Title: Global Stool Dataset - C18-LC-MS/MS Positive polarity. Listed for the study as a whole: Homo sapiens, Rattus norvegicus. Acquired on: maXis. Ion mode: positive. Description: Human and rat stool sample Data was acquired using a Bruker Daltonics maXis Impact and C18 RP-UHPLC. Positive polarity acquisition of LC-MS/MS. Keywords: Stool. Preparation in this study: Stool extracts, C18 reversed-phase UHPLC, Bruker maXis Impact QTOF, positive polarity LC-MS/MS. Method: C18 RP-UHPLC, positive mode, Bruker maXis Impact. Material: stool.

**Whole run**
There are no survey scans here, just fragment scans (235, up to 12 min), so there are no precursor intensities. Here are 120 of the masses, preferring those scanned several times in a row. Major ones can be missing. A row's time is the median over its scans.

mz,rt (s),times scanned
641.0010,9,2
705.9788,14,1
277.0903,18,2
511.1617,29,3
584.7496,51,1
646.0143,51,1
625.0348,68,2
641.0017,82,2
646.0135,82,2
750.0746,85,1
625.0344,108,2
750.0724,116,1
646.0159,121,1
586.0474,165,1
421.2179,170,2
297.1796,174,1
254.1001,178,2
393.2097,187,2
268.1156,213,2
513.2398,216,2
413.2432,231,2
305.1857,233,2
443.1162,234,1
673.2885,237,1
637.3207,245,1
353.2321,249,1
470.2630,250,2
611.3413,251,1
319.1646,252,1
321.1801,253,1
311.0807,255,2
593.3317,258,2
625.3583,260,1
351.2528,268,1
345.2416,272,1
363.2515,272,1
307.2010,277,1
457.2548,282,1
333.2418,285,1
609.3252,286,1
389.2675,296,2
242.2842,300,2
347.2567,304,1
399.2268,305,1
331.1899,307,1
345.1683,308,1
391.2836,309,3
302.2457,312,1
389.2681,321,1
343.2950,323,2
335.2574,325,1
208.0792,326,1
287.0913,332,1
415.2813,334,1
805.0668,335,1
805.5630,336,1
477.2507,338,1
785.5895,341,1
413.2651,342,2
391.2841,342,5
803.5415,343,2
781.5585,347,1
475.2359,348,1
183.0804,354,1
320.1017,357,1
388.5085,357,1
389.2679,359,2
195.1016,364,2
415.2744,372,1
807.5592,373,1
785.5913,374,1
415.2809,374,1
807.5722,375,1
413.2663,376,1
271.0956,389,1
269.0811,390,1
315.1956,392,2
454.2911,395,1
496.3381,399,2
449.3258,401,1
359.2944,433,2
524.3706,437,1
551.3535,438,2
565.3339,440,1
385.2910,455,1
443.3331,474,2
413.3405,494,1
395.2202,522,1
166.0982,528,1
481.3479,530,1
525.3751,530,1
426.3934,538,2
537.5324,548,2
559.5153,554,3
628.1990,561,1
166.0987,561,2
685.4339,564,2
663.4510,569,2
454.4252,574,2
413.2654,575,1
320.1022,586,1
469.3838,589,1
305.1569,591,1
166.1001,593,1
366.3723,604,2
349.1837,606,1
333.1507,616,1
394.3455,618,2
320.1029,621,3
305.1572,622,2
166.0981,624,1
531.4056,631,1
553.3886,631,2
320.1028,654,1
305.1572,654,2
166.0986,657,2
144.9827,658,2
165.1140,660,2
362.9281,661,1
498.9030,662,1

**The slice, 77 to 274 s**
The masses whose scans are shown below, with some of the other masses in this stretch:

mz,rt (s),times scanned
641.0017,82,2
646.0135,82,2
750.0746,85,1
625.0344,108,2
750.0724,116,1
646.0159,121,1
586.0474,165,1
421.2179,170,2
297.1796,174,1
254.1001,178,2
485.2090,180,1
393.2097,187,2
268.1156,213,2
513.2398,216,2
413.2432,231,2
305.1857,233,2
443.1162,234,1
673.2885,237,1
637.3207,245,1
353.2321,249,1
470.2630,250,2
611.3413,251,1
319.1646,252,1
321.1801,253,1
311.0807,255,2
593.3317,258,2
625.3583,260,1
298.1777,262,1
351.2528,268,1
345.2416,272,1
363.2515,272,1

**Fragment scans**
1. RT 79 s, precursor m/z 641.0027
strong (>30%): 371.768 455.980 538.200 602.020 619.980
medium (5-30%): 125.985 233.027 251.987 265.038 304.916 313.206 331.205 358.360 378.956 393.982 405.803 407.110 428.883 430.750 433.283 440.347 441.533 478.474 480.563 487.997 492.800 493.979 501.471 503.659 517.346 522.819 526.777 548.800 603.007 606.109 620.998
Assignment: Neutral losses: HF to 620.998.

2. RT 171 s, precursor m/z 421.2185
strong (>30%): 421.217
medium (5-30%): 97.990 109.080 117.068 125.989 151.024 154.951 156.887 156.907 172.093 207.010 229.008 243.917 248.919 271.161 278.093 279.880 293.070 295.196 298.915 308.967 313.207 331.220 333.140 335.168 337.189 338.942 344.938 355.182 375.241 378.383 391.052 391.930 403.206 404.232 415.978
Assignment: Ion formula probably C21H34NaO7+. A better scan would help confirm this.

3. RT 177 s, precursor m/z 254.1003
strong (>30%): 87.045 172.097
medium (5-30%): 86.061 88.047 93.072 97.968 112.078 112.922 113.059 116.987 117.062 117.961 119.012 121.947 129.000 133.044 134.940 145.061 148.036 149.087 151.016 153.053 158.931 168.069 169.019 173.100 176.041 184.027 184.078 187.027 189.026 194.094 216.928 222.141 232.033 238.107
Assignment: Ion formula probably C10H17NNaO5+. Estimated probability 0.59.
Candidates for C10H17NO5 [M+Na]+, with the chance of each: 2-[acetyl(2-acetyloxyethyl)amino]ethyl acetate, CC(=O)OCCN(CCOC(C)=O)C(C)=O, p=0.40; other, p=0.60
Assigned peaks: 172.097 C8H14NO3+ (C2H3NaO2 lost); 148.036 C6H7NNaO2+ (C4H10O3 lost); 145.061 C8H10NaO+ (C2H7NO4 lost); 113.059 C6H9O2+ (C4H8NNaO3 lost); 87.045 C4H7O2+ (C6H10NNaO3 lost); 86.061 C4H8NO+ (C6H9NaO4 lost)

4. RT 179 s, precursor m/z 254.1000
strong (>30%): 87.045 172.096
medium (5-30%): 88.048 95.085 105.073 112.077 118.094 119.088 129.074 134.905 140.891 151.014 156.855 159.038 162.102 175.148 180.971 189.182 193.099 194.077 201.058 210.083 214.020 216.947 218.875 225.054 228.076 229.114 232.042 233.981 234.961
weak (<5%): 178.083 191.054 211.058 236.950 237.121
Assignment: Ion formula probably C10H17NNaO5+. Estimated probability 0.61.
Candidates for C10H17NO5 [M+Na]+, with the chance of each: 2-[acetyl(2-acetyloxyethyl)amino]ethyl acetate, CC(=O)OCCN(CCOC(C)=O)C(C)=O, p=0.40; other, p=0.60
Assigned peaks: 211.058 C8H12NaO5+ (C2H5N lost); 194.077 C8H13NNaO3+ (C2H4O2 lost); 178.083 C8H13NNaO2+ (C2H4O3 lost); 172.096 C8H14NO3+ (C2H3NaO2 lost); 112.077 C6H10NO+ (C4H7NaO4 lost); 95.085 C7H11+ (C3H6NNaO5 lost); 87.045 C4H7O2+ (C6H10NNaO3 lost)

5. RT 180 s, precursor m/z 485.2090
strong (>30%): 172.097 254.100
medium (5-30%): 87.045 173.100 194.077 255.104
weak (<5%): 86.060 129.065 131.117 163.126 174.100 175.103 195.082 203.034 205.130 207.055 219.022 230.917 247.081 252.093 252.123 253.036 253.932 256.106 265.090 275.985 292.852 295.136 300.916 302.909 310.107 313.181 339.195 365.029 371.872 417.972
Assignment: Ion formula probably C20H34N2NaO10+. Estimated probability 0.89.
Assigned peaks: 254.100 C10H17NNaO5+; 194.077 C8H13NNaO3+; 172.097 C8H14NO3+; 87.045 C4H7O2+

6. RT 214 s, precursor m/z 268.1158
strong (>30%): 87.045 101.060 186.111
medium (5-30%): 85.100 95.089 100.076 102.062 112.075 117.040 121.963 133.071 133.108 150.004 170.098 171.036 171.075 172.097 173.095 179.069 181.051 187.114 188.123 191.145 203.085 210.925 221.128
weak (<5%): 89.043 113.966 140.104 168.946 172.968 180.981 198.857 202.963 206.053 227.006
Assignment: Candidate ion formulas, none certain: C13H18NO5+, score 0.34. Small ions: 87.045 C4H7O2+, 85.100 C6H13+.

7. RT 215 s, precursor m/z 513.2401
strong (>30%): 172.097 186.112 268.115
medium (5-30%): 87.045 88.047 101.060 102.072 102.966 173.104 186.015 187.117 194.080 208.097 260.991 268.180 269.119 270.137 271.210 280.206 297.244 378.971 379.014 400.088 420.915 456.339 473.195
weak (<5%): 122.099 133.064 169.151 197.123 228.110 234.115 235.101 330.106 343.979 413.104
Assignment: Ion formula probably C22H38N2NaO10+. Estimated probability 0.78.
Assigned peaks: 297.244 C18H33O3+; 268.115 C11H19NNaO5+; 208.097 C11H14NO3+; 186.112 C9H16NO3+; 173.104 C9H14N2Na+; 172.097 C8H14NO3+; 133.064 C9H9O+; 101.060 C5H9O2+; 87.045 C4H7O2+

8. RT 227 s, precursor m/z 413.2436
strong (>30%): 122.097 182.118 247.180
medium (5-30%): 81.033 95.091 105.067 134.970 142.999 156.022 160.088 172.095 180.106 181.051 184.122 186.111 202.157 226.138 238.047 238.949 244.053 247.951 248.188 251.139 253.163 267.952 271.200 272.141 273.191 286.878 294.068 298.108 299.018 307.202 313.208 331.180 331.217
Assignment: Small ions: 122.097 C8H12N+.

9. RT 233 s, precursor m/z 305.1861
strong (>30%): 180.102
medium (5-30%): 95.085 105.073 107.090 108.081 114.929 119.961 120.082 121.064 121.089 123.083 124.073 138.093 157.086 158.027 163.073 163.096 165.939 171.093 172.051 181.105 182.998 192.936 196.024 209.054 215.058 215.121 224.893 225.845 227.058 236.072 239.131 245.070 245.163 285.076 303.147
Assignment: Ion formula probably C17H25N2O3+. Much of the strong signal is not assigned to this ion.

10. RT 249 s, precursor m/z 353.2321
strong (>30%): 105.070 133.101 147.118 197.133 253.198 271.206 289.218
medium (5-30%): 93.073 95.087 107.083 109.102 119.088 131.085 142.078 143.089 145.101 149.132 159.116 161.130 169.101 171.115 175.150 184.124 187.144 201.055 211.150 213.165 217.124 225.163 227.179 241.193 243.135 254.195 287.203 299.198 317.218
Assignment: C20H33O5+; most likely C20H32O5 as [M+H]+. No structure assigned. Estimated probability 0.72.
Assigned peaks: 299.198 C20H27O2+ (3 H2O lost); 289.218 C19H29O2+ (CH2O2 + H2O lost); 271.206 C19H27O+; 241.193 C18H25+; 227.179 C17H23+; 225.163 C17H21+; 171.115 C13H15+; 169.101 C13H13+; 159.116 C12H15+ (C8H18O5 lost); 149.132 C11H17+; 147.118 C11H15+; 145.101 C11H13+; 133.101 C10H13+; 131.085 C10H11+; 109.102 C8H13+; 105.070 C8H9+

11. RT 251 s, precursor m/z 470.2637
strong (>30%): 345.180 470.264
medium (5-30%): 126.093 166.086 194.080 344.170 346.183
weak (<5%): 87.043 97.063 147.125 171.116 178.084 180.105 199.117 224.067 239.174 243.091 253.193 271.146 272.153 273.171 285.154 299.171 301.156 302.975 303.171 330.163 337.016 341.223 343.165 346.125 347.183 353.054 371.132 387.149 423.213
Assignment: Candidate ion formulas, none certain: C26H36N3O5+, score 0.23. Small ions: 126.093 C7H12NO+.

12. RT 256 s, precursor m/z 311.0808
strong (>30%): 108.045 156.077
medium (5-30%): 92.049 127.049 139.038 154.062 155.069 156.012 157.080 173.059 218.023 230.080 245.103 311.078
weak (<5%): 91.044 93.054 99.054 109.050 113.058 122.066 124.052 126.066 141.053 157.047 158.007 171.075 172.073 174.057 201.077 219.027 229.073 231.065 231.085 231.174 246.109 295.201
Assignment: [M+H]+ of C12H14N4O4S, probably Sulfadimethoxine, COc1cc(NS(=O)(=O)c2ccc(N)cc2)nc(OC)n1. Estimated probability 0.77.
Candidates for C12H14N4O4S [M+H]+, with the chance of each: Sulfadimethoxine, COc1cc(NS(=O)(=O)c2ccc(N)cc2)nc(OC)n1, p=0.77; sulphamoprine, COc1cc(OC)nc(NS(=O)(=O)c2ccc(N)cc2)n1, p=0.09; Sulfadoxine, COc1ncnc(NS(=O)(=O)c2ccc(N)cc2)c1OC, p=0.05; other, p=0.09
Assigned peaks: 311.078 precursor; 245.103 C12H13N4O2+ (H2O2S lost); 218.023 C6H8N3O4S+ (*S(=O)(=O)Nc1cc(OC)nc(OC)n1); 156.077 C6H10N3O2+ (*Nc1cc(OC)nc(OC)n1); 156.012 C6H6NO2S+ (*S(=O)(=O)c1ccc(N)cc1); 154.062 C6H8N3O2+ (*Nc1cc(OC)nc(OC)n1); 139.038 C7H7O3+ (C5H8N4OS lost); 108.045 C6H6NO+; 92.049 C6H6N+ (*c1ccc(N)cc1)

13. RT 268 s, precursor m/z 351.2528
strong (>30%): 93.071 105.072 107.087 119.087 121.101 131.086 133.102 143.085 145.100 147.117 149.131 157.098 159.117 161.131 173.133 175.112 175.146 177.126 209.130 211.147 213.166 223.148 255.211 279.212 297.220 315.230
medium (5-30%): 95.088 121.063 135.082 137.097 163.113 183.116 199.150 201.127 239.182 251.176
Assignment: C21H35O4+; most likely C21H34O4 as [M+H]+. No structure assigned. Estimated probability 0.82.
Candidates for C21H34O4 [M+H]+, with the chance of each: Pregnanetriolone, CC(O)C1(O)CCC2C3CCC4CC(O)CCC4(C)C3C(=O)CC21C, p=0.11; Tetrahydrocorticosterone, CC12CC(O)C3C(CCC4CC(O)CCC43C)C1CCC2C(=O)CO, p=0.09; other, p=0.80
Assigned peaks: 315.230 C21H31O2+ (2 H2O lost); 297.220 C21H29O+ (3 H2O lost); 279.212 C21H27+; 255.211 C19H27+; 183.116 C14H15+; 177.126 C12H17O+ (C9H18O3 lost); 175.112 C12H15O+ (C9H20O3 lost); 173.133 C13H17+ (C8H18O4 lost); 163.113 C11H15O+ (C10H20O3 lost); 161.131 C12H17+ (C9H18O4 lost); 159.117 C12H15+ (C9H20O4 lost); 147.117 C11H15+; 145.100 C11H13+; 143.085 C11H11+; 137.097 C9H13O+; 133.102 C10H13+; 131.086 C10H11+; 121.101 C9H13+; 107.087 C8H11+; 93.071 C7H9+

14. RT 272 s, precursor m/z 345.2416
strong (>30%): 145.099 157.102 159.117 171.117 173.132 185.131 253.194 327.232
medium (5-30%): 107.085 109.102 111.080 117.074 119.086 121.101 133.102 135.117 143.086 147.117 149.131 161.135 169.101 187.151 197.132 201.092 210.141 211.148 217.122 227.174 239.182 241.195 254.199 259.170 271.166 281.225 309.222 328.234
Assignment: Ion formula C22H33O3+; adduct and structure open. Estimated probability 1.00. Class: Steroids and steroid derivatives.
Assigned peaks: 327.232 C22H31O2+ (H2O lost); 309.222 C22H29O+ (2 H2O lost); 281.225 C21H29+ (CH2O2 + H2O lost); 259.170 C17H23O2+ (C5H10O lost); 253.194 C19H25+ (C3H8O3 lost); 241.195 C18H25+ (C4H8O3 lost); 217.122 C14H17O2+ (C8H16O lost); 211.148 C16H19+ (C6H14O3 lost); 201.092 C13H13O2+ (C9H20O lost); 197.132 C15H17+ (C7H16O3 lost); 185.131 C14H17+ (C8H16O3 lost); 173.132 C13H17+ (C9H16O3 lost); 171.117 C13H15+ (C9H18O3 lost); 169.101 C13H13+ (C9H20O3 lost); 159.117 C12H15+ (C10H18O3 lost); 157.102 C12H13+ (C10H20O3 lost); 149.131 C11H17+ (C11H16O3 lost); 147.117 C11H15+ (C11H18O3 lost); 143.086 C11H11+; 135.117 C10H15+; 121.101 C9H13+; 119.086 C9H11+; 111.080 C7H11O+; 109.102 C8H13+; 107.085 C8H11+

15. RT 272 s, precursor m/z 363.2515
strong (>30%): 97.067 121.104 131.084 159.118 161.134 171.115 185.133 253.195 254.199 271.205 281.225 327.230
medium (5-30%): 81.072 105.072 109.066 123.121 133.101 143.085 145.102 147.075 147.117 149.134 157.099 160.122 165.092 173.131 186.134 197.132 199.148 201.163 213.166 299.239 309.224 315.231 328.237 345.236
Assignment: Ion formula C22H35O4+; adduct and structure open. Estimated probability 0.99.
Candidates for C22H34O4 [M+H]+, with the chance of each: CC1C(=O)OC2CC3C4CCC5CC(O)C(O)CC5(C)C4CCC3(C)C21, p=0.12; CC(C(=O)O)C1CCC2C3CCC4CC(O)CCC4(C)C3C(=O)CC12C, p=0.04; other, p=0.84
Assigned peaks: 327.230 C22H31O2+ (2 H2O lost); 315.231 C21H31O2+ (CH4O2 lost); 309.224 C22H29O+ (3 H2O lost); 299.239 C21H31O+ (CH2O2 + H2O lost); 281.225 C21H29+; 271.205 C19H27O+ (C3H8O3 lost); 253.195 C19H25+; 201.163 C15H21+ (C7H14O4 lost); 199.148 C15H19+ (C7H16O4 lost); 197.132 C15H17+; 185.133 C14H17+ (C8H18O4 lost); 173.131 C13H17+ (C9H18O4 lost); 171.115 C13H15+ (C9H20O4 lost); 149.134 C11H17+; 147.117 C11H15+; 143.085 C11H11+; 133.101 C10H13+; 131.084 C10H11+; 109.066 C7H9O+

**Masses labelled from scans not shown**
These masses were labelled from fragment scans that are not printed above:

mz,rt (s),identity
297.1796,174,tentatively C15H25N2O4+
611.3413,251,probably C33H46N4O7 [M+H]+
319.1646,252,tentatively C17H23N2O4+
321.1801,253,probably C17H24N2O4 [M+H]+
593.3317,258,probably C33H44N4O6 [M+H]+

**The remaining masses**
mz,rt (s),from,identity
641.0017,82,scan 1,unassigned
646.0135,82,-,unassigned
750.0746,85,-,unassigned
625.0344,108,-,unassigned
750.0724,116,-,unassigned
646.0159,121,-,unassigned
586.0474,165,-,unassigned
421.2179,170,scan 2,tentatively C21H34NaO7+
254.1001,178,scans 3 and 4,tentatively C10H17NNaO5+
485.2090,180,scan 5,tentatively C20H34N2NaO10+
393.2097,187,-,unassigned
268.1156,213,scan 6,unassigned
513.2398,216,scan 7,tentatively C22H38N2NaO10+
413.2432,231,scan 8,unassigned
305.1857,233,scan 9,tentatively C17H25N2O3+ (the spectrum may be mixed)
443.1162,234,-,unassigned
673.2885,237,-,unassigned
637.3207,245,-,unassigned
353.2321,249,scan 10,probably C20H32O5 [M+H]+
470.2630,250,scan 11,unassigned
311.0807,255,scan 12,"likely Sulfadimethoxine, C12H14N4O4S [M+H]+, often an added standard"
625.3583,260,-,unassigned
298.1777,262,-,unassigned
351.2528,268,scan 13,probably C21H34O4 [M+H]+
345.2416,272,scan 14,C22H33O3+
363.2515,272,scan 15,C22H35O4+